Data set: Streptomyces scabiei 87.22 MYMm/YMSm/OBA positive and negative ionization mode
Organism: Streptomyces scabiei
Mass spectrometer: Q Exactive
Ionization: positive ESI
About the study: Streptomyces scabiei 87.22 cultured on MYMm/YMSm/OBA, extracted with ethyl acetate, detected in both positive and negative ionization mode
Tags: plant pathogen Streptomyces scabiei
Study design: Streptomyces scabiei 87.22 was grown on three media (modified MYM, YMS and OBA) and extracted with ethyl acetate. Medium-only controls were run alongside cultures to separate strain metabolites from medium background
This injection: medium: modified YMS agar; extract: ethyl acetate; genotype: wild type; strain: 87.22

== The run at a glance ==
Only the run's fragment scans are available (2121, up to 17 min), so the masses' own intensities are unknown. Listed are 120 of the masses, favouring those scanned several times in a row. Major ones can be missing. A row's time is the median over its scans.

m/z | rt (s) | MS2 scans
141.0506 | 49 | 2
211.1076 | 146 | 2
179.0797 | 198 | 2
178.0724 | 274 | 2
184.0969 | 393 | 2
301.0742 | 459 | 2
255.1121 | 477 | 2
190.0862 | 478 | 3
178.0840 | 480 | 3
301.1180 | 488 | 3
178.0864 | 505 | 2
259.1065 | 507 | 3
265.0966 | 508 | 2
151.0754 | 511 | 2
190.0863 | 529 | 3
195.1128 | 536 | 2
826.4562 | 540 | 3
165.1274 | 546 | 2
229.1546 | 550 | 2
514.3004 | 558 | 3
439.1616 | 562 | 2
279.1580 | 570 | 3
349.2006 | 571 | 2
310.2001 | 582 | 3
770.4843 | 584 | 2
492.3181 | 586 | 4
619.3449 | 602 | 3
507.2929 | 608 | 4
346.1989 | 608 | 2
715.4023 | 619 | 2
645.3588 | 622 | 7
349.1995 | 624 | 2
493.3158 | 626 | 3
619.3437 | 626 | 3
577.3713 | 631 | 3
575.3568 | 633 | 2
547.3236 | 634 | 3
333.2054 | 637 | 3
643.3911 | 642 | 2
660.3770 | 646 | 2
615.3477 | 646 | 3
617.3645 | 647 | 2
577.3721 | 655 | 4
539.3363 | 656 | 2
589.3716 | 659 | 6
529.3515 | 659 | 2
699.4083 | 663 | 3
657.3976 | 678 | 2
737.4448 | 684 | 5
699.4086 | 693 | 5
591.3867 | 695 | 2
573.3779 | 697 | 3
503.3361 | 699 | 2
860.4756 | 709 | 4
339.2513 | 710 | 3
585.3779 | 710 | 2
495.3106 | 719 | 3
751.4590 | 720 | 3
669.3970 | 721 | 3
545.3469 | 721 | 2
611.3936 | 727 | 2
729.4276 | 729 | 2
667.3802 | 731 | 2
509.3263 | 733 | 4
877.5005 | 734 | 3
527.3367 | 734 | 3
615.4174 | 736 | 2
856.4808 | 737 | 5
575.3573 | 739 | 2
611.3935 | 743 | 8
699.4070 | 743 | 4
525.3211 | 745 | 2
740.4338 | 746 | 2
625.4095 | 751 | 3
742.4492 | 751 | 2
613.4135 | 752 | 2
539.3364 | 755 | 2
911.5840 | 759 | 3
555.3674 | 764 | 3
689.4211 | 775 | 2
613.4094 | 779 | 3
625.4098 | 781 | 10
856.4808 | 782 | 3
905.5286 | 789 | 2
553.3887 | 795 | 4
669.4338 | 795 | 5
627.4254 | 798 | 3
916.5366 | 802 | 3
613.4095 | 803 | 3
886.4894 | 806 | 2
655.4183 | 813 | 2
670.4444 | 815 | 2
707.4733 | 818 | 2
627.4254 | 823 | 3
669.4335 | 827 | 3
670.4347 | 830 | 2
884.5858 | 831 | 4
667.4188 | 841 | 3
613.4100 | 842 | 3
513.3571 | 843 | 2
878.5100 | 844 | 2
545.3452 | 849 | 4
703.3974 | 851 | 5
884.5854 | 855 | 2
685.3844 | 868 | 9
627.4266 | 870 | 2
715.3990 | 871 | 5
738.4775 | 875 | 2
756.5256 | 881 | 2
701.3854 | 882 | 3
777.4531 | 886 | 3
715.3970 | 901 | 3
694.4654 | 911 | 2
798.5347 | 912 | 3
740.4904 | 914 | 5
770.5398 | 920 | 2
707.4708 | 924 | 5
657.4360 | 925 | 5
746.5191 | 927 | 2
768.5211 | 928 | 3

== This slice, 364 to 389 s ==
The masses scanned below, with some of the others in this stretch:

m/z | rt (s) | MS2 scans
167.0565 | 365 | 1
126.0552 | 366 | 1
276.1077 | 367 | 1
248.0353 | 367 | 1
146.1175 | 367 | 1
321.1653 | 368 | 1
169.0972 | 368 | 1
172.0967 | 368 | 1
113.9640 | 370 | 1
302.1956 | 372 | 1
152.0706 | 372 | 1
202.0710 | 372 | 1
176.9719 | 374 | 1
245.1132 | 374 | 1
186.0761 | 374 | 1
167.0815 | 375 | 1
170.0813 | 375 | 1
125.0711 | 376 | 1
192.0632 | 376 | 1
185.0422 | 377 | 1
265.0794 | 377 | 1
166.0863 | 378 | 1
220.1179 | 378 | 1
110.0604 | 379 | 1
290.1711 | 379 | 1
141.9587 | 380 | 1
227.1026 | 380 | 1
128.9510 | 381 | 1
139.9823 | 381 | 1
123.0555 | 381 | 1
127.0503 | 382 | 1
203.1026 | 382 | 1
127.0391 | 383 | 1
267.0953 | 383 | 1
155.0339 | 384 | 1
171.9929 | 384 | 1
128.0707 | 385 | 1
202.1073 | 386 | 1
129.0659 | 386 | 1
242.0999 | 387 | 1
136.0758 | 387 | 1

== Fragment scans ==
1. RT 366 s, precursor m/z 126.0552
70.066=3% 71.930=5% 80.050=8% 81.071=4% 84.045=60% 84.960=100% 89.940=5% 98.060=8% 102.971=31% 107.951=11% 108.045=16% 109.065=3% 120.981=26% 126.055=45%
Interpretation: Composition C6H8NO2+; not identified further.

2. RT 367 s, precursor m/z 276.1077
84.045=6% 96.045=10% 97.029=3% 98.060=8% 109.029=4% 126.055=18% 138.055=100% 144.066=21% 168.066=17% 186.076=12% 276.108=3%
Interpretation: Composition C11H18NO7+; not identified further. Estimated probability 1.00. Likely class: Organooxygen compounds.
Fragment ions: m/z 84.045 C4H6NO+; m/z 96.045 C5H6NO+; m/z 98.060 C5H8NO+; m/z 126.055 C6H8NO2+; m/z 138.055 C7H8NO2+; m/z 144.066 C6H10NO3+; m/z 168.066 C8H10NO3+; m/z 186.076 C8H12NO4+ loss of C3H6O3; m/z 276.108 C11H18NO7+ precursor

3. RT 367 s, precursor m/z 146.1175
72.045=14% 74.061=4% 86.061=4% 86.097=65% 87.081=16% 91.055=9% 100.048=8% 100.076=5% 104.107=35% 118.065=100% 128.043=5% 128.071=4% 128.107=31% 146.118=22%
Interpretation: Composition C7H16NO2+; not identified further. Estimated probability 1.00.
Fragment ions: m/z 72.045 C3H6NO+ loss of C4H10O; m/z 74.061 C3H8NO+ loss of C4H8O; m/z 86.061 C4H8NO+ loss of C3H8O; m/z 86.097 C5H12N+ loss of C2H4O2; m/z 87.081 C5H11O+ loss of C2H5NO; m/z 100.076 C5H10NO+ loss of C2H6O; m/z 104.107 C5H14NO+ loss of C2H2O; m/z 128.107 C7H14NO+ loss of H2O; m/z 146.118 C7H16NO2+ precursor

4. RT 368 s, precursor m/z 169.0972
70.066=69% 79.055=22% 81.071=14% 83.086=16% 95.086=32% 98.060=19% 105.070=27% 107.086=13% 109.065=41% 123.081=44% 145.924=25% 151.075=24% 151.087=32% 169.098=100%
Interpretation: C8H13N2O2+; most likely C8H12N2O2 as [M+H]+. No structure assigned. Estimated probability 0.81.
Fragment ions: m/z 70.066 C4H8N+ loss of C4H5NO2; m/z 79.055 C6H7+ loss of C2H6N2O2; m/z 81.071 C6H9+ loss of C2H4N2O2; m/z 83.086 C6H11+ loss of C2H2N2O2; m/z 95.086 C7H11+ loss of CH2N2O2; m/z 98.060 C5H8NO+ loss of C3H5NO; m/z 109.065 C7H9O+ loss of CH4N2O; m/z 151.087 C8H11N2O+ loss of H2O; m/z 169.098 C8H13N2O2+ precursor
Candidates for C8H12N2O2 [M+H]+, with the chance of each: Cyclo(-Ala-Pro), CC1N=C(O)C2CCCN2C1=O, p=26%; N-prop-2-enoylpyrrolidine-2-carboxamide, C=CC(=O)NC(=O)C1CCCN1, p=5%; something else, p=69%

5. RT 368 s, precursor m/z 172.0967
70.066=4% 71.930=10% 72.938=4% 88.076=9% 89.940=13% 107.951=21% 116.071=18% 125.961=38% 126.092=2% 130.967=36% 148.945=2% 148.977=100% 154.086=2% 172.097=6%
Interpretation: Composition C8H14NO3+; not identified further. A better scan would help confirm this. Some main peaks are unassigned, so the spectrum may be mixed.

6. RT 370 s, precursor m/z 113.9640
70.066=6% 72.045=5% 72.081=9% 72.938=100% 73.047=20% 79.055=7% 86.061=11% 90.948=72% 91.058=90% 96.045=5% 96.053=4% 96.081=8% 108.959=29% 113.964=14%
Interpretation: Likely iron adduct ion: FeC2H4NO+. Estimated probability 0.97.

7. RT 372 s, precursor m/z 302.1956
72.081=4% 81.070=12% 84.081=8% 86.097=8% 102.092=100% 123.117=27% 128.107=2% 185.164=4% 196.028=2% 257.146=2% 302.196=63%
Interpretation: Tentatively CC1(C)CC(OC(=O)CCC(=O)O)CC(C)(C)N1CCO (C15H27NO5, [M+H]+). Estimated probability 0.64.
Fragment ions: m/z 72.081 C4H10N+; m/z 81.070 C6H9+; m/z 84.081 C5H10N+; m/z 86.097 C5H12N+; m/z 102.092 C5H12NO+; m/z 123.117 C9H15+; m/z 302.196 C15H28NO5+ precursor
Candidates for C15H27NO5 [M+H]+, with the chance of each: CC1(C)CC(OC(=O)CCC(=O)O)CC(C)(C)N1CCO, p=64%; CC1(C)CC(O)CC(C)(C)N1CCOC(=O)CCC(=O)O, p=5%; CCON1C(C)(C)CC(OC(=O)CCC(=O)O)CC1(C)C, p=4%; CC(O)N1C(C)(C)CC(OC(=O)CCC(=O)O)CC1(C)C, p=3%; something else, p=24%

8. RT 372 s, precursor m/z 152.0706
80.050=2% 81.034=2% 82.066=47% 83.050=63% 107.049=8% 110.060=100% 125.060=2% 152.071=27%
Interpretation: Composition C8H10NO2+; not identified further. Estimated probability 1.00.
Fragment ions: m/z 82.066 C5H8N+ loss of C3H2O2; m/z 83.050 C5H7O+ loss of C3H3NO; m/z 107.049 C7H7O+ loss of CH3NO; m/z 110.060 C6H8NO+ loss of C2H2O; m/z 152.071 C8H10NO2+ precursor

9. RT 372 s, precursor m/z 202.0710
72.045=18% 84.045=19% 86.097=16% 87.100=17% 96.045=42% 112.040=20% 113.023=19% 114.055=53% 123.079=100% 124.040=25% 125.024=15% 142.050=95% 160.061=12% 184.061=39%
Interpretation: Composition C8H12NO5+; not identified further. Estimated probability 0.99.
Fragment ions: m/z 72.045 C3H6NO+; m/z 84.045 C4H6NO+; m/z 86.097 C5H12N+; m/z 96.045 C5H6NO+; m/z 112.040 C5H6NO2+ loss of C3H6O3; m/z 113.023 C5H5O3+ loss of C3H7NO2; m/z 114.055 C5H8NO2+ loss of C3H4O3; m/z 124.040 C6H6NO2+ loss of C2H6O3; m/z 125.024 C6H5O3+ loss of C2H7NO2; m/z 142.050 C6H8NO3+ loss of C2H4O2; m/z 160.061 C6H10NO4+ loss of C2H2O; m/z 184.061 C8H10NO4+ loss of H2O
Candidates for C8H13NO6 [M+H-H2O]+, with the chance of each: CC(=O)NC1C(=O)OC(CO)C(O)C1O, p=8%; CC(=O)NC(C=O)C(O)C(=O)C(O)CO (in silico), p=3%; something else, p=89%

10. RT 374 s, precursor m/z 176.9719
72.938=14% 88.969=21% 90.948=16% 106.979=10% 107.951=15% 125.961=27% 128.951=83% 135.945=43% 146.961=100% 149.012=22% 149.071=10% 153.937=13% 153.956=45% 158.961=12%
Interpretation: Likely inorganic or metal-containing ion. Estimated probability 0.80.

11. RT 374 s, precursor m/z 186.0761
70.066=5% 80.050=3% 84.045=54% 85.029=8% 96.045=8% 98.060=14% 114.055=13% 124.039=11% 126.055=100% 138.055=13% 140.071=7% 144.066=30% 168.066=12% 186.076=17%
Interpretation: Composition C8H12NO4+; not identified further. Estimated probability 1.00.
Fragment ions: m/z 70.066 C4H8N+; m/z 84.045 C4H6NO+; m/z 85.029 C4H5O2+; m/z 96.045 C5H6NO+ loss of C3H6O3; m/z 98.060 C5H8NO+ loss of C3H4O3; m/z 114.055 C5H8NO2+ loss of C3H4O2; m/z 124.039 C6H6NO2+ loss of C2H6O2; m/z 126.055 C6H8NO2+ loss of C2H4O2; m/z 138.055 C7H8NO2+ loss of CH4O2; m/z 140.071 C7H10NO2+ loss of CH2O2; m/z 144.066 C6H10NO3+ loss of C2H2O; m/z 168.066 C8H10NO3+ loss of H2O; m/z 186.076 C8H12NO4+ precursor

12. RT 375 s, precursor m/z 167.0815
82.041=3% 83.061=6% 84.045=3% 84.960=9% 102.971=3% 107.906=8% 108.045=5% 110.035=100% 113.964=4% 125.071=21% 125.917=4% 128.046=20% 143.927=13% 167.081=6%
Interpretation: Ion formula probably C8H11N2O2+.

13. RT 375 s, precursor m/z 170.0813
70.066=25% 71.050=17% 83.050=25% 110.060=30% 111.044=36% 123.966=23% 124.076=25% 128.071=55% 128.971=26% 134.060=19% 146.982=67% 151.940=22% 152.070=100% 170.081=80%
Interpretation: Composition C8H12NO3+; not identified further. Estimated probability 0.98.
Fragment ions: m/z 70.066 C4H8N+; m/z 71.050 C4H7O+ loss of C4H5NO2; m/z 83.050 C5H7O+ loss of C3H5NO2; m/z 110.060 C6H8NO+ loss of C2H4O2; m/z 111.044 C6H7O2+ loss of C2H5NO; m/z 124.076 C7H10NO+ loss of CH2O2; m/z 128.071 C6H10NO2+ loss of C2H2O; m/z 134.060 C8H8NO+ loss of 2 H2O; m/z 152.070 C8H10NO2+ loss of H2O; m/z 170.081 C8H12NO3+ precursor

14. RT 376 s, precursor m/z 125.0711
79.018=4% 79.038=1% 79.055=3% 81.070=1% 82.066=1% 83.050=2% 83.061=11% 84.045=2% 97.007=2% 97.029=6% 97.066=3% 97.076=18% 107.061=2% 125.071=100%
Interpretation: C6H9N2O+; most likely C6H8N2O as [M+H]+. No structure assigned. Estimated probability 0.70.
Fragment ions: m/z 79.018 C5H3O+ loss of CH6N2; m/z 82.066 C5H8N+ loss of HNCO; m/z 83.050 C5H7O+ loss of CH2N2; m/z 83.061 C4H7N2+ loss of C2H2O; m/z 84.045 C4H6NO+ loss of C2H3N; m/z 97.076 C5H9N2+ loss of CO; m/z 107.061 C6H7N2+ loss of H2O; m/z 125.071 C6H9N2O+ precursor

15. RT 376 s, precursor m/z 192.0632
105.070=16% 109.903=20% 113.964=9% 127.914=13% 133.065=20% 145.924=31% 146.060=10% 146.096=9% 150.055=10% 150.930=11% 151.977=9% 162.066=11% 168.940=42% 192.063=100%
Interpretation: Composition C8H11NNaO3+; not identified further. This ion alone may not settle the call.

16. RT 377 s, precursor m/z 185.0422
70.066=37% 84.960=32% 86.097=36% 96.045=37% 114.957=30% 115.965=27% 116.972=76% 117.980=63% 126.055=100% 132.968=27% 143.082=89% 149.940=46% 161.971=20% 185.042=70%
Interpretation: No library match. Formula: undetermined.

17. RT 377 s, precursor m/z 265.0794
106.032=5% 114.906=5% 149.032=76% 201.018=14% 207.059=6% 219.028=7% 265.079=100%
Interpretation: Likely Thymidine, Cc1cn(C2CC(O)C(CO)O2)c(=O)[nH]c1=O (C10H14N2O5, [M+Na]+). Estimated probability 0.73. Likely class: Pyrimidine nucleosides.
Fragment ions: m/z 149.032 C5H6N2NaO2+; m/z 219.028 C9H8NaO5+ loss of CH6N2; m/z 265.079 C10H14N2NaO5+ precursor
Candidates for C10H14N2O5 [M+Na]+, with the chance of each: Thymidine, Cc1cn(C2CC(O)C(CO)O2)c(=O)[nH]c1=O, p=73%; something else, p=27%

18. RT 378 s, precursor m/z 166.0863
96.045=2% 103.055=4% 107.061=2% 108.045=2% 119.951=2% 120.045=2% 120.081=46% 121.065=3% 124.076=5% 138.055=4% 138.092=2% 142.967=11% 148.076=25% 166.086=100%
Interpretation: C9H12NO2+; most likely C9H11NO2 as [M+H]+. No structure assigned. Estimated probability 0.85.
Fragment ions: m/z 103.055 C8H7+ loss of CH5NO2; m/z 108.045 C6H6NO+ loss of C3H6O; m/z 120.045 C7H6NO+ loss of C2H6O; m/z 120.081 C8H10N+ loss of CH2O2; m/z 121.065 C8H9O+ loss of CH3NO; m/z 124.076 C7H10NO+ loss of C2H2O; m/z 138.055 C7H8NO2+ loss of C2H4; m/z 138.092 C8H12NO+ loss of CO; m/z 148.076 C9H10NO+ loss of H2O; m/z 166.086 C9H12NO2+ precursor
Candidates for C9H11NO2 [M+H]+, with the chance of each: Phenylalanine, NC(Cc1ccccc1)C(=O)O, p=44%; something else, p=56%

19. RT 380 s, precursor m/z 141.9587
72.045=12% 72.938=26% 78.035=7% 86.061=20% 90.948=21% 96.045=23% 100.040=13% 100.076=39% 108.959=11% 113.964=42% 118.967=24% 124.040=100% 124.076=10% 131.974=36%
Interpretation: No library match. Formula: undetermined. Mass differences fit CO to 113.964.

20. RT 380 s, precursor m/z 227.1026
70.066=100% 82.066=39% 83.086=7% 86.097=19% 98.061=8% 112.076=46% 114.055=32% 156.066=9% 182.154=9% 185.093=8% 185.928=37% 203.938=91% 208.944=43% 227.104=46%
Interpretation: Ion formula probably C10H15N2O4+. Estimated probability 0.77.
Fragment ions: m/z 70.066 C4H8N+; m/z 82.066 C5H8N+; m/z 83.086 C6H11+; m/z 86.097 C5H12N+; m/z 98.061 C5H8NO+; m/z 112.076 C6H10NO+; m/z 114.055 C5H8NO2+; m/z 156.066 C7H10NO3+ loss of C3H5NO; m/z 185.093 C8H13N2O3+ loss of C2H2O; m/z 227.104 C10H15N2O4+ precursor

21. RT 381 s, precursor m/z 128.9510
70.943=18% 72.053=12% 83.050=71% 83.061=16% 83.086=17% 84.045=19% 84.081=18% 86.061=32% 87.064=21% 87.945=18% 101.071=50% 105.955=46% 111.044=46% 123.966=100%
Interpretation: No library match. Formula: undetermined.

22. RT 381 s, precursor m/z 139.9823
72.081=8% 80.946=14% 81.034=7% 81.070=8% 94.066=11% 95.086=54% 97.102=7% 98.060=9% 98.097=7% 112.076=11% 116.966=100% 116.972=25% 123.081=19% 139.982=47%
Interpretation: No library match. Formula: undetermined.

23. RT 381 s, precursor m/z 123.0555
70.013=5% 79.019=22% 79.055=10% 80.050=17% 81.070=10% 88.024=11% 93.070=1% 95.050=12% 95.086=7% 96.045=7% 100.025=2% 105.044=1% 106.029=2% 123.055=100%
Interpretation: Tentatively Nicotinamide, NC(=O)c1cccnc1 or a related isomer (C6H6N2O, [M+H]+).

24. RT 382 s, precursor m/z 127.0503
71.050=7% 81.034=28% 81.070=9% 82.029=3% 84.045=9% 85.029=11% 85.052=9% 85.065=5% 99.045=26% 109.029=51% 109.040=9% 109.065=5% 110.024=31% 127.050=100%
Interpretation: Composition C5H7N2O2+; not identified further.

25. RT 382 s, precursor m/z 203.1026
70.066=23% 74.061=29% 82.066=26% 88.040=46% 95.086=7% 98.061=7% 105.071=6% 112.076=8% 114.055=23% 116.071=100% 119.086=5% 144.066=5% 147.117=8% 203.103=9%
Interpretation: Composition C8H15N2O4+; not identified further. Estimated probability 0.98.
Fragment ions: m/z 70.066 C4H8N+; m/z 74.061 C3H8NO+; m/z 82.066 C5H8N+; m/z 88.040 C3H6NO2+; m/z 95.086 C7H11+; m/z 98.061 C5H8NO+; m/z 112.076 C6H10NO+ loss of C2H5NO3; m/z 114.055 C5H8NO2+ loss of C3H7NO2; m/z 116.071 C5H10NO2+ loss of C3H5NO2; m/z 144.066 C6H10NO3+ loss of C2H5NO; m/z 203.103 C8H15N2O4+ precursor

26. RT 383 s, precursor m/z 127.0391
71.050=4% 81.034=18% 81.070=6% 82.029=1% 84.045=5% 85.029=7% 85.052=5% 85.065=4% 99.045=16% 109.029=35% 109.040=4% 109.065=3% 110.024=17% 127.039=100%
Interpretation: Composition C6H7O3+; not identified further. Estimated probability 1.00.
Fragment ions: m/z 71.050 C4H7O+ loss of C2O2; m/z 81.034 C5H5O+ loss of CH2O2; m/z 85.029 C4H5O2+ loss of C2H2O; m/z 99.045 C5H7O2+ loss of CO; m/z 109.029 C6H5O2+ loss of H2O; m/z 127.039 C6H7O3+ precursor

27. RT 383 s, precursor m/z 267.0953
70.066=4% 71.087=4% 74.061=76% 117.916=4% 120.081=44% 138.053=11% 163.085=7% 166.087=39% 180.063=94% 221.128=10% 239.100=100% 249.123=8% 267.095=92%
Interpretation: C10H16N2NaO5+; most likely C10H16N2O5 as [M+Na]+. No structure assigned. This ion alone may not settle the call. Estimated probability 0.81.
Fragment ions: m/z 74.061 C3H8NO+; m/z 120.081 C8H10N+; m/z 138.053 C5H9NNaO2+; m/z 163.085 C7H12N2NaO+; m/z 166.087 C9H12NO2+; m/z 180.063 C7H11NNaO3+ loss of C3H5NO2; m/z 239.100 C9H16N2NaO4+ loss of CO; m/z 267.095 C10H16N2NaO5+ precursor

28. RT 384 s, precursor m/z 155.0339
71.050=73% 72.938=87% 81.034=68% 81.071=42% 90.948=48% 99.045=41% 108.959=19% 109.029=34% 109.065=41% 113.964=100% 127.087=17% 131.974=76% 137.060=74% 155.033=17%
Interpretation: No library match. Formula: undetermined. Mass differences fit CH2O2 to 109.029, C2H2O3 to 81.034. Low-mass fragments fit 109.029 C6H5O2+, 99.045 C5H7O2+, 81.034 C5H5O+.

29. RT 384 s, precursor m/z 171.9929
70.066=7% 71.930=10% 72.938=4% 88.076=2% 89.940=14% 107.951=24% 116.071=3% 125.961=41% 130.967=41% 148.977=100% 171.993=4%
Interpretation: Likely inorganic or metal-containing ion. Estimated probability 0.80.

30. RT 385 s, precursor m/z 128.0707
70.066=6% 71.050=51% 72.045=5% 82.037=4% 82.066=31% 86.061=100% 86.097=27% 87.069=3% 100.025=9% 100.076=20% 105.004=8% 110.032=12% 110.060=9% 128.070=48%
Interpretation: Composition C6H10NO2+; not identified further. Estimated probability 0.99.
Fragment ions: m/z 70.066 C4H8N+ loss of C2H2O2; m/z 71.050 C4H7O+ loss of C2H3NO; m/z 72.045 C3H6NO+ loss of C3H4O; m/z 82.066 C5H8N+ loss of CH2O2; m/z 86.061 C4H8NO+ loss of C2H2O; m/z 100.076 C5H10NO+ loss of CO; m/z 110.060 C6H8NO+ loss of H2O; m/z 128.070 C6H10NO2+ precursor

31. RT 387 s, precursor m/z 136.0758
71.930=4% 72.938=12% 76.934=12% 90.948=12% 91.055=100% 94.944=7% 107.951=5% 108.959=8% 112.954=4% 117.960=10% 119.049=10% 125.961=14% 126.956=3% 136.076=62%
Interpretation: Composition C8H10NO+; not identified further. Estimated probability 1.00.
Fragment ions: m/z 91.055 C7H7+ loss of CH3NO; m/z 119.049 C8H7O+ loss of NH3; m/z 136.076 C8H10NO+ precursor

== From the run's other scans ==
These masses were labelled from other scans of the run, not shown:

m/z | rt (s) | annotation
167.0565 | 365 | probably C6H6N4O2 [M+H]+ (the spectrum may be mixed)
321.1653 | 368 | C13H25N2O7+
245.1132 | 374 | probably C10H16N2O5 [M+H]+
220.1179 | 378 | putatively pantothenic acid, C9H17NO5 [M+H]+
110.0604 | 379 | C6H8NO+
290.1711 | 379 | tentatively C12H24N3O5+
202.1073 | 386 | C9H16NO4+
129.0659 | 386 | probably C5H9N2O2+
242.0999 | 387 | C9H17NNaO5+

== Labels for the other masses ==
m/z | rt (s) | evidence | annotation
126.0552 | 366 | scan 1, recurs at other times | probably C6H8NO2+ (perhaps background, or a peak's tail)
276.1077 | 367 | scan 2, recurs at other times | C11H18NO7+ (perhaps background, or a peak's tail)
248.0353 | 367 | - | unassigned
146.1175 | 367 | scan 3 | C7H16NO2+
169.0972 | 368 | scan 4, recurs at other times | probably C8H12N2O2 [M+H]+ (perhaps background, or a peak's tail)
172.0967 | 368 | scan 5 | probably C8H14NO3+ (the spectrum may be mixed)
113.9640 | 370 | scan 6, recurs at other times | probably an iron adduct ion (perhaps background, or a peak's tail)
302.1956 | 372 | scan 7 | tentatively CC1(C)CC(OC(=O)CCC(=O)O)CC(C)(C)N1CCO, C15H27NO5 [M+H]+, usually a lab contaminant
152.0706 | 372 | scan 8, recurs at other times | C8H10NO2+ (perhaps background, or a peak's tail)
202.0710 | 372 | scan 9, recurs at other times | C8H12NO5+ (perhaps background, or a peak's tail)
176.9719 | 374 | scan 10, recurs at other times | probably an inorganic or metal-containing ion (perhaps background, or a peak's tail)
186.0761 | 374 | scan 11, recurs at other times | C8H12NO4+ (perhaps background, or a peak's tail)
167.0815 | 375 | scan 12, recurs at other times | tentatively C8H11N2O2+ (perhaps background, or a peak's tail)
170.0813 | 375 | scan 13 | C8H12NO3+
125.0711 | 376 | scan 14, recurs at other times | probably C6H8N2O [M+H]+ (perhaps background, or a peak's tail)
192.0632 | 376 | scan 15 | probably C8H11NNaO3+
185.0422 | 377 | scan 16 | unassigned
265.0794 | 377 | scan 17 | likely Thymidine, C10H14N2O5 [M+Na]+
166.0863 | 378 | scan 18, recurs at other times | probably C9H11NO2 [M+H]+ (perhaps background, or a peak's tail)
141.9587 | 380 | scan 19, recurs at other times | unassigned (perhaps background, or a peak's tail)
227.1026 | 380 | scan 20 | tentatively C10H15N2O4+
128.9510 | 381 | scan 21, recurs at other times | unassigned (perhaps background, or a peak's tail)
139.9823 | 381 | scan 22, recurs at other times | unassigned (perhaps background, or a peak's tail)
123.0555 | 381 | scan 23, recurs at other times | tentatively Nicotinamide or an isomer, C6H6N2O [M+H]+ (perhaps background, or a peak's tail)
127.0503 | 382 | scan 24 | probably C5H7N2O2+
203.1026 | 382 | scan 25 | C8H15N2O4+
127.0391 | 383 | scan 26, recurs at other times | C6H7O3+ (perhaps background, or a peak's tail)
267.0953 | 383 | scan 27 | probably C10H16N2O5 [M+Na]+
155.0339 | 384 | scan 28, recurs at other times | unassigned (perhaps background, or a peak's tail)
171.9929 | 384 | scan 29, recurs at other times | probably an inorganic or metal-containing ion (perhaps background, or a peak's tail)
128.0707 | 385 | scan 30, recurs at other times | C6H10NO2+ (perhaps background, or a peak's tail)
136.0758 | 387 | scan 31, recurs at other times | C8H10NO+ (perhaps background, or a peak's tail)